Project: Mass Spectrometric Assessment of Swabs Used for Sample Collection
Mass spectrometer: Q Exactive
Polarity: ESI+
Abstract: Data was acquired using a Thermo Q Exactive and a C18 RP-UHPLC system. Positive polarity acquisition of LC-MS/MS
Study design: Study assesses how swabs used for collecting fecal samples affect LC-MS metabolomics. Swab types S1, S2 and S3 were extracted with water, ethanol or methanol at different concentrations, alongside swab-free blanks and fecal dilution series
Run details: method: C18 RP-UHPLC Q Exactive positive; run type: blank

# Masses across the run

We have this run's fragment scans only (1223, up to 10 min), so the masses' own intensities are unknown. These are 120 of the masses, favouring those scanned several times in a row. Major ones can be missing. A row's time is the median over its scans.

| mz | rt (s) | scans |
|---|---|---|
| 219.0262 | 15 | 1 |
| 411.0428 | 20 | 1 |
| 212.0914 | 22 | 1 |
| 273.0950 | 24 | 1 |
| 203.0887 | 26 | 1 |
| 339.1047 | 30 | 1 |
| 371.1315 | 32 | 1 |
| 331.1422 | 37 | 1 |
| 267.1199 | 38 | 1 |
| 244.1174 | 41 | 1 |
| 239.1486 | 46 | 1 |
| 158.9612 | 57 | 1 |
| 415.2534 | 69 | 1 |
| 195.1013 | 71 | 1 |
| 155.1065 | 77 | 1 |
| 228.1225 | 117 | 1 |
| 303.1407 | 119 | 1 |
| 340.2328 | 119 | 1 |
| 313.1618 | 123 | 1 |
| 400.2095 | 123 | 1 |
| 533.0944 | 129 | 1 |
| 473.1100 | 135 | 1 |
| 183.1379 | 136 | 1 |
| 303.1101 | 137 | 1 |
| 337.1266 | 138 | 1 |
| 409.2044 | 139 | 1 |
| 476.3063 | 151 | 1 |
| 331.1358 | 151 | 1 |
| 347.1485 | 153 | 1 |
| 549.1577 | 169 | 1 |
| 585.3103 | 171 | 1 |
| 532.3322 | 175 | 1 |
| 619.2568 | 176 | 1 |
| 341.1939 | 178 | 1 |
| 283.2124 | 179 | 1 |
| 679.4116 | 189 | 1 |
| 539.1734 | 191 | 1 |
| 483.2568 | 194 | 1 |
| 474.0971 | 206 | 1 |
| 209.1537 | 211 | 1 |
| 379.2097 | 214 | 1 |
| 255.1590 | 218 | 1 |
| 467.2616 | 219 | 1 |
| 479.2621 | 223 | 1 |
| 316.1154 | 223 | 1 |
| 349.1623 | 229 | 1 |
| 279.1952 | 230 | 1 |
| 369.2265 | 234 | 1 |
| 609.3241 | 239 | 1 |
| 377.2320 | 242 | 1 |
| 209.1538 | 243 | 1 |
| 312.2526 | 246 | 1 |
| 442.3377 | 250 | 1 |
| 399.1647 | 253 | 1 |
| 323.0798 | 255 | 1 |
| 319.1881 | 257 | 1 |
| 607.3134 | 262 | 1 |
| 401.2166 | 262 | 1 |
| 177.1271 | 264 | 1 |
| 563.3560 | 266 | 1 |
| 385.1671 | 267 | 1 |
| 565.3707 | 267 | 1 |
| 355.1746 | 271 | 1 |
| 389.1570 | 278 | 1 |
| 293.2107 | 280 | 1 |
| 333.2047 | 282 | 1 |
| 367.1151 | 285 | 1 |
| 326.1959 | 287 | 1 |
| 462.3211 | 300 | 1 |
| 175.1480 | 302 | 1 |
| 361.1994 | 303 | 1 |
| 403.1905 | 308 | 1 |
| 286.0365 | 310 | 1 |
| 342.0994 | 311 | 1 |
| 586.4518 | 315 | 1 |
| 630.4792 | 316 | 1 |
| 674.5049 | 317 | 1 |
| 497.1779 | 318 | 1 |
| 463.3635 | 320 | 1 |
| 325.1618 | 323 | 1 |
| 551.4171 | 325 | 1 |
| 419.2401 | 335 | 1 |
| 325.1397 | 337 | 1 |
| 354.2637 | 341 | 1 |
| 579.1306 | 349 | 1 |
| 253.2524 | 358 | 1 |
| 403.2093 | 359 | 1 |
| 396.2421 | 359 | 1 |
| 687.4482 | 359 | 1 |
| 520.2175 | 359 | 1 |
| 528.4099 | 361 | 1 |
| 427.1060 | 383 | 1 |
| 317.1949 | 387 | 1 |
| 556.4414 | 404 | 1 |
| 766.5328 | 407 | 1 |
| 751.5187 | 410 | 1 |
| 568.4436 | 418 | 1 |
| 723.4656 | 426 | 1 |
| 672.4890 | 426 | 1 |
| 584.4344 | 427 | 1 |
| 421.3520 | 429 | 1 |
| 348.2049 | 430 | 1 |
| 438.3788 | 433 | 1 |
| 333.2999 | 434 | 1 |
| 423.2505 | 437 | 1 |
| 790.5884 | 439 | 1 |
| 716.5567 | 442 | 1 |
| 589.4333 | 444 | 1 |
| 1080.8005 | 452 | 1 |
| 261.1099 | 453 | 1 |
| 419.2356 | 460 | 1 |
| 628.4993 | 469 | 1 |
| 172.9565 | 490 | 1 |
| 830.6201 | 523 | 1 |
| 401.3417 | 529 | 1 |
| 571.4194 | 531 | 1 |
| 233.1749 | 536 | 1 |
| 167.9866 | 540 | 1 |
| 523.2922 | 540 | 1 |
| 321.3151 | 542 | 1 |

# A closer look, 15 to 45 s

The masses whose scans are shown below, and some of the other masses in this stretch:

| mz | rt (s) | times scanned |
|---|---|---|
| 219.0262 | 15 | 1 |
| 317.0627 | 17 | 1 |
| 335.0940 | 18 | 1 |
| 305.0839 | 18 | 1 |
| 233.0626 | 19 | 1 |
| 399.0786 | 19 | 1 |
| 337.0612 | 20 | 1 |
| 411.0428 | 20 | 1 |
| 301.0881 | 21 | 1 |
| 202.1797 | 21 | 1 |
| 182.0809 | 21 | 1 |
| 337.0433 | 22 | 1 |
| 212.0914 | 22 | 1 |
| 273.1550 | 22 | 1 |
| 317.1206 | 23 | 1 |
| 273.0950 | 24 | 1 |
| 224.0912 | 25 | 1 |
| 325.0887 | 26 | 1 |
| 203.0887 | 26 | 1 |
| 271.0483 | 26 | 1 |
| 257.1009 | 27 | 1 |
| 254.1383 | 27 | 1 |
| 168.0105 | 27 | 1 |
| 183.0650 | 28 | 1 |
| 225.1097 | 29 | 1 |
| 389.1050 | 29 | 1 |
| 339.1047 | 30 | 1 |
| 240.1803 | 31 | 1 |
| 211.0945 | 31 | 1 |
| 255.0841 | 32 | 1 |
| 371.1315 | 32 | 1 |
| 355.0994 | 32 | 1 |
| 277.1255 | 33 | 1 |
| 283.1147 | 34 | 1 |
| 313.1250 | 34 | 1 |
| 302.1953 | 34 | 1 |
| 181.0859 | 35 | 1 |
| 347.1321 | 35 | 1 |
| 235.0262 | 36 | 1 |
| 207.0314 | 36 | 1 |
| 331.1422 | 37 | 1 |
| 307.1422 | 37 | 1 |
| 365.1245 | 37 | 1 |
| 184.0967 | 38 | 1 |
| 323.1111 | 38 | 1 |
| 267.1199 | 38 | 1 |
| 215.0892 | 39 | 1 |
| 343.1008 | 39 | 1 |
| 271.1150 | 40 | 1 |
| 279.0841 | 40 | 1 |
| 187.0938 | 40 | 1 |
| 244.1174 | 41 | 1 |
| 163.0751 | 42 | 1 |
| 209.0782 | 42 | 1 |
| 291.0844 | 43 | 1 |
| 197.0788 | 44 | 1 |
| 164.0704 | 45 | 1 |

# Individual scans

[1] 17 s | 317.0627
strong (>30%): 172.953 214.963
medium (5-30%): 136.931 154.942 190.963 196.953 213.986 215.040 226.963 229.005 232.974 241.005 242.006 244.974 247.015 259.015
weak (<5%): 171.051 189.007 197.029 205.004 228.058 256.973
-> Likely inorganic or metal-containing ion. (p = 0.80)

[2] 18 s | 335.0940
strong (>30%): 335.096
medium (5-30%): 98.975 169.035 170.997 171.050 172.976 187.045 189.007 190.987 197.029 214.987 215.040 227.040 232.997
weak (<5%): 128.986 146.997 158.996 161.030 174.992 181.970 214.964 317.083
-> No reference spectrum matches. No formula scored well. Neutral losses: H2O to 317.083.

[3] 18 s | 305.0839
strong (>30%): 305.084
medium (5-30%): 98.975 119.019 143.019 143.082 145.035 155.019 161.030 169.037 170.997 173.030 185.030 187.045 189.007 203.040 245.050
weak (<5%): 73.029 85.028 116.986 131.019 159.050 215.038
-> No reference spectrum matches. No formula scored well. Small ions: 85.028 C4H5O2+, 73.029 C3H5O2+.

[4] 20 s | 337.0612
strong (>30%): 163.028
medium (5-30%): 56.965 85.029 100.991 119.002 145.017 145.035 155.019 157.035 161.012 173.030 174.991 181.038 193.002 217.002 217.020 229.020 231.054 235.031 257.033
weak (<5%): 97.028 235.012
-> Likely calcium adduct ion: CaC9H19N3O6S+. (p = 0.66)

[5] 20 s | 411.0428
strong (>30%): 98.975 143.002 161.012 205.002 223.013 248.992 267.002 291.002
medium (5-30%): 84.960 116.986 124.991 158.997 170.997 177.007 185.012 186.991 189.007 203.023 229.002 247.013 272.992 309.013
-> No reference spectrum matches. No formula scored well. Neutral losses: C6H10O5 to 248.992.

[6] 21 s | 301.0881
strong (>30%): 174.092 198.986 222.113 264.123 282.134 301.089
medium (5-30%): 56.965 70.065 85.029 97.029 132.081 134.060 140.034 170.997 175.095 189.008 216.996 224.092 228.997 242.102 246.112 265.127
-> Likely calcium adduct ion: CaC11H21N2O3S+. (p = 0.52)

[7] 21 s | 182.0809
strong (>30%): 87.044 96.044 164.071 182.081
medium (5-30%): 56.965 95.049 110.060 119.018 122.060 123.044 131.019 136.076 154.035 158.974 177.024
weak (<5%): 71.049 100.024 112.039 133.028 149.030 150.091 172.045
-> Ion C9H12NO3+, likely [M+H]+ of C9H11NO3; structure open. This scan alone may not settle the call. (p = 0.78).
Candidates for C9H11NO3 [M+H]+, with the chance of each: 1,2,3,4-tetrahydroisoquinoline-4,5,8-triol, Oc1ccc(O)c2c1CNCC2O, p=0.04; Cn1c(O)c2c(c1O)CC1OC1C2, p=0.04; Tyrosine, NC(Cc1ccc(O)cc1)C(=O)O, p=0.03; not listed, p=0.89
Fragment ions: m/z 71.049 C4H7O+; m/z 87.044 C4H7O2+; m/z 95.049 C6H7O+; m/z 96.044 C5H6NO+; m/z 110.060 C6H8NO+; m/z 112.039 C5H6NO2+; m/z 122.060 C7H8NO+; m/z 123.044 C7H7O2+; m/z 133.028 C8H5O2+; m/z 136.076 C8H10NO+; m/z 164.071 C9H10NO2+; m/z 182.081 C9H12NO3+ (precursor)

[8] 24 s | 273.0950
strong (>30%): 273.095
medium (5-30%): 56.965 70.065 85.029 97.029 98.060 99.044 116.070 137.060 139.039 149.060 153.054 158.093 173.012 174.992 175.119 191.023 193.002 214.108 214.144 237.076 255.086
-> Likely calcium adduct ion: CaC6H21N2O7+. (p = 0.55)

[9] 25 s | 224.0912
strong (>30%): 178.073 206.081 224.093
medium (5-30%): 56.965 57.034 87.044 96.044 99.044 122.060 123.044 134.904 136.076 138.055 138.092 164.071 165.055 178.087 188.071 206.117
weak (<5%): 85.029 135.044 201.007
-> Ion C11H14NO4+, likely [M+H]+ of C11H13NO4; structure open. (p = 0.77).
Fragment ions: m/z 57.034 C3H5O+; m/z 85.029 C4H5O2+; m/z 87.044 C4H7O2+; m/z 96.044 C5H6NO+; m/z 99.044 C5H7O2+; m/z 122.060 C7H8NO+; m/z 123.044 C7H7O2+; m/z 135.044 C8H7O2+; m/z 136.076 C8H10NO+; m/z 138.055 C7H8NO2+; m/z 138.092 C8H12NO+; m/z 164.071 C9H10NO2+; m/z 165.055 C9H9O3+; m/z 178.087 C10H12NO2+; m/z 188.071 C11H10NO2+; m/z 206.081 C11H12NO3+; m/z 224.093 C11H14NO4+ (precursor)

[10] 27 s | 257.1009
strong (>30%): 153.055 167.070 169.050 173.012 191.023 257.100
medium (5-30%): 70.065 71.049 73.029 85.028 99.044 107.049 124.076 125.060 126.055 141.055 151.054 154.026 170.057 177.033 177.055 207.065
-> Tentative composition C12H17O6+. (p = 0.56).
Fragment ions: m/z 71.049 C4H7O+; m/z 73.029 C3H5O2+; m/z 85.028 C4H5O2+; m/z 99.044 C5H7O2+; m/z 107.049 C7H7O+; m/z 125.060 C7H9O2+; m/z 141.055 C7H9O3+; m/z 153.055 C8H9O3+; m/z 167.070 C9H11O3+; m/z 169.050 C8H9O4+; m/z 170.057 C8H10O4+•; m/z 177.055 C10H9O3+; m/z 207.065 C11H11O4+; m/z 257.100 C12H17O6+ (precursor)

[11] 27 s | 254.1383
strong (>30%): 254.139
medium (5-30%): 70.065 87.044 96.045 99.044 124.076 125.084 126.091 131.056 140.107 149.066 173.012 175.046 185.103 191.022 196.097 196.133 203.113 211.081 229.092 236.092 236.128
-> Tentative composition C13H20NO4+. (p = 0.65).
Fragment ions: m/z 70.065 C4H8N+; m/z 87.044 C4H7O2+; m/z 96.045 C5H6NO+; m/z 99.044 C5H7O2+; m/z 124.076 C7H10NO+; m/z 126.091 C7H12NO+; m/z 140.107 C8H14NO+; m/z 196.097 C10H14NO3+; m/z 196.133 C11H18NO2+; m/z 236.128 C13H18NO3+; m/z 254.139 C13H20NO4+ (precursor)

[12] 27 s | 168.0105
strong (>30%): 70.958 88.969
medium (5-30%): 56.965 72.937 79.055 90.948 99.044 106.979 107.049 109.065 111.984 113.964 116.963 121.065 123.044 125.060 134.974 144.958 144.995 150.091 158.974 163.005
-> Likely iron adduct ion: FeC6H10NO+. (p = 0.96)

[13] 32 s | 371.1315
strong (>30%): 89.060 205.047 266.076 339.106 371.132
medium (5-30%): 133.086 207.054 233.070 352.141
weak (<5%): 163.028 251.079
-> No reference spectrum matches. No formula scored well. Neutral losses: CH4O to 339.106. Small ions: 133.086 C6H13O3+, 89.060 C4H9O2+. Commonly read as 133.086 (polyethylene glycol unit), 89.060 (polyethylene glycol unit), though other structures fit.

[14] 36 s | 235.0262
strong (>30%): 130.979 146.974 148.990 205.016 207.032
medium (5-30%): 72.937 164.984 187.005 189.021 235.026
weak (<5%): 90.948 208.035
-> Likely iron adduct ion: FeC7H15O5+. (p = 0.87)

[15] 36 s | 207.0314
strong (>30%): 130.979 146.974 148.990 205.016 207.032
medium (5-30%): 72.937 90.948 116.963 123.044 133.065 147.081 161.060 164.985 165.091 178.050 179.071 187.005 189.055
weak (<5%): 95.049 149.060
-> Likely iron adduct ion: FeC6H15O4+. (p = 0.92)

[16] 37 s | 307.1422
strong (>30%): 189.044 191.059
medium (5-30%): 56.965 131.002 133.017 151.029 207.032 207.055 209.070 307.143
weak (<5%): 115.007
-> Likely calcium adduct ion: CaC12H27O6+. (p = 0.89)

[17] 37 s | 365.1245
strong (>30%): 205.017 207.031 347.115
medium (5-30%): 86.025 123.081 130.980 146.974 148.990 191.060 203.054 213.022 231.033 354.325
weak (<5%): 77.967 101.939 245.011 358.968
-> Tentative composition C18H22ClN2O4+. (p = 0.51).
Fragment ions: m/z 123.081 C8H11O+; m/z 191.060 C13H7N2+; m/z 205.017 C10H6ClN2O+; m/z 207.031 C10H8ClN2O+; m/z 231.033 C12H8ClN2O+; m/z 347.115 C18H20ClN2O3+

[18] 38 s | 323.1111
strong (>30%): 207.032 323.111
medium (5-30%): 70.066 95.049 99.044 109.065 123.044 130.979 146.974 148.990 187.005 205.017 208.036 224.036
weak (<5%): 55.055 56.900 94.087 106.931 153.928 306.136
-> Likely siloxane background ion. (p = 0.95)

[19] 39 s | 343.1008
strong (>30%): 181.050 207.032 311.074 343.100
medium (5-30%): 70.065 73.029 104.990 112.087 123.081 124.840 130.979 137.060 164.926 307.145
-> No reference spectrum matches. No formula scored well. Neutral losses: C6H10O5 to 181.050. Small ions: 123.081 C8H11O+, 112.087 C5H10N3+, 73.029 C3H5O2+, 70.065 C4H8N+. Commonly read as 70.065 (proline immonium), though other structures fit.

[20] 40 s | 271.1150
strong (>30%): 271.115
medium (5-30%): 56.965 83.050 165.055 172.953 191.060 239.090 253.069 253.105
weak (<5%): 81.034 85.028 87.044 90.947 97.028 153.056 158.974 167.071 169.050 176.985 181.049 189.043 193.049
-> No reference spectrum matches. No formula scored well. Neutral losses: H2O to 253.105, CH4O to 239.090. Small ions: 87.044 C4H7O2+, 85.028 C4H5O2+, 83.050 C5H7O+, 81.034 C5H5O+.

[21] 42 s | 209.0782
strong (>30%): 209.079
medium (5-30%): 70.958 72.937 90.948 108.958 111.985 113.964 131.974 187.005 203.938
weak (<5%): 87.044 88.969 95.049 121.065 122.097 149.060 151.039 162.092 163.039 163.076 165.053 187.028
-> Composition C9H14NaO4+; not identified further. This ion alone may not settle the call.

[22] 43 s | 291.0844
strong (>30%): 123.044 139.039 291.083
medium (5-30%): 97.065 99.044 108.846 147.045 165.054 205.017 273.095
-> Likely epicatechin, Oc1cc(O)c2c(c1)OC(c1ccc(O)c(O)c1)C(O)C2 (C15H14O6, [M+H]+). (p = 0.81).
Candidates for C15H14O6 [M+H]+, with the chance of each: epicatechin, Oc1cc(O)c2c(c1)OC(c1ccc(O)c(O)c1)C(O)C2, p=0.81; not listed, p=0.19
Fragment ions: m/z 97.065 C6H9O+; m/z 99.044 C5H7O2+; m/z 123.044 C7H7O2+; m/z 139.039 C7H7O3+; m/z 147.045 C9H7O2+; m/z 165.054 C9H9O3+; m/z 291.083 C15H15O6+ (precursor)

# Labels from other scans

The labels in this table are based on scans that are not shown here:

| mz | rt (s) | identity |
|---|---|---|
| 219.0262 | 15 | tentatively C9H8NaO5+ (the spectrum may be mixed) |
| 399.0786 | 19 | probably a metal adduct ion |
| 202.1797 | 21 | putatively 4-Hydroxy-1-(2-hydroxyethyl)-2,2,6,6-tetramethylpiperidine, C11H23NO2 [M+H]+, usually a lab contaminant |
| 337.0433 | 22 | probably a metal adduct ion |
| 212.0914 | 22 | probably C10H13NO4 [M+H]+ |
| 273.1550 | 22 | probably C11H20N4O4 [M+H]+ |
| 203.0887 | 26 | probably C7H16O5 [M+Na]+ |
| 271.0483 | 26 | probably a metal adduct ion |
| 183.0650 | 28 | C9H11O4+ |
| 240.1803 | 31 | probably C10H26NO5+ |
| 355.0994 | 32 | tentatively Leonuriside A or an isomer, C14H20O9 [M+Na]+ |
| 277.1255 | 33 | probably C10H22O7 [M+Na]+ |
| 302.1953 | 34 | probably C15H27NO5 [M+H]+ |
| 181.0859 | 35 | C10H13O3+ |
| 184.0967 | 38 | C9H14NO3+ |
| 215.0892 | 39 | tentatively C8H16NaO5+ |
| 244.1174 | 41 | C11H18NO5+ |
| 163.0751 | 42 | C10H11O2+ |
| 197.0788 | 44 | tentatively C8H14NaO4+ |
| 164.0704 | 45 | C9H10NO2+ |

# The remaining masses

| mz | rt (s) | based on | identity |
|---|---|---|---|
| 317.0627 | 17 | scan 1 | probably an inorganic or metal-containing ion |
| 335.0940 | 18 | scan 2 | not assigned |
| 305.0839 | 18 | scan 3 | not assigned |
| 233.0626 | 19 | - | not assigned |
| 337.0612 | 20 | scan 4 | probably a calcium adduct ion |
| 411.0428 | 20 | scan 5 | not assigned |
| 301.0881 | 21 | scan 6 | probably a calcium adduct ion |
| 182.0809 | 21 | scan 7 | probably C9H11NO3 [M+H]+ |
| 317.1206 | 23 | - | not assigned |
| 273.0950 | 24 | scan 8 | probably a calcium adduct ion |
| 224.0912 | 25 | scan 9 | probably C11H13NO4 [M+H]+ |
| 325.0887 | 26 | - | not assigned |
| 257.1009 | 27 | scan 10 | tentatively C12H17O6+ |
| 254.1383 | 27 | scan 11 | tentatively C13H20NO4+ |
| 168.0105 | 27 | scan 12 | probably an iron adduct ion |
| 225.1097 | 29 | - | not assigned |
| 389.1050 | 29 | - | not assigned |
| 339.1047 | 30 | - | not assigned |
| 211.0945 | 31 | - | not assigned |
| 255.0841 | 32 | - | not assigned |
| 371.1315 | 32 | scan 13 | not assigned |
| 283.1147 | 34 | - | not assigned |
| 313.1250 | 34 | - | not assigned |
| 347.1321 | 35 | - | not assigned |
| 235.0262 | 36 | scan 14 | probably an iron adduct ion |
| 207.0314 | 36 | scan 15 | probably an iron adduct ion |
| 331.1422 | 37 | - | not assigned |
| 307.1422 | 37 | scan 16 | probably a calcium adduct ion |
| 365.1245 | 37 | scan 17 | tentatively C18H22ClN2O4+ |
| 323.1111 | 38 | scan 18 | probably a siloxane background ion |
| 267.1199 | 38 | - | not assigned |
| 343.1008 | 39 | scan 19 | not assigned |
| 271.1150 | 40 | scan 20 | not assigned |
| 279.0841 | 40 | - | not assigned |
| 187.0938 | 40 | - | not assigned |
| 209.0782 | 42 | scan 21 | probably C9H14NaO4+ |
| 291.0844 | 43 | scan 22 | likely epicatechin, C15H14O6 [M+H]+ |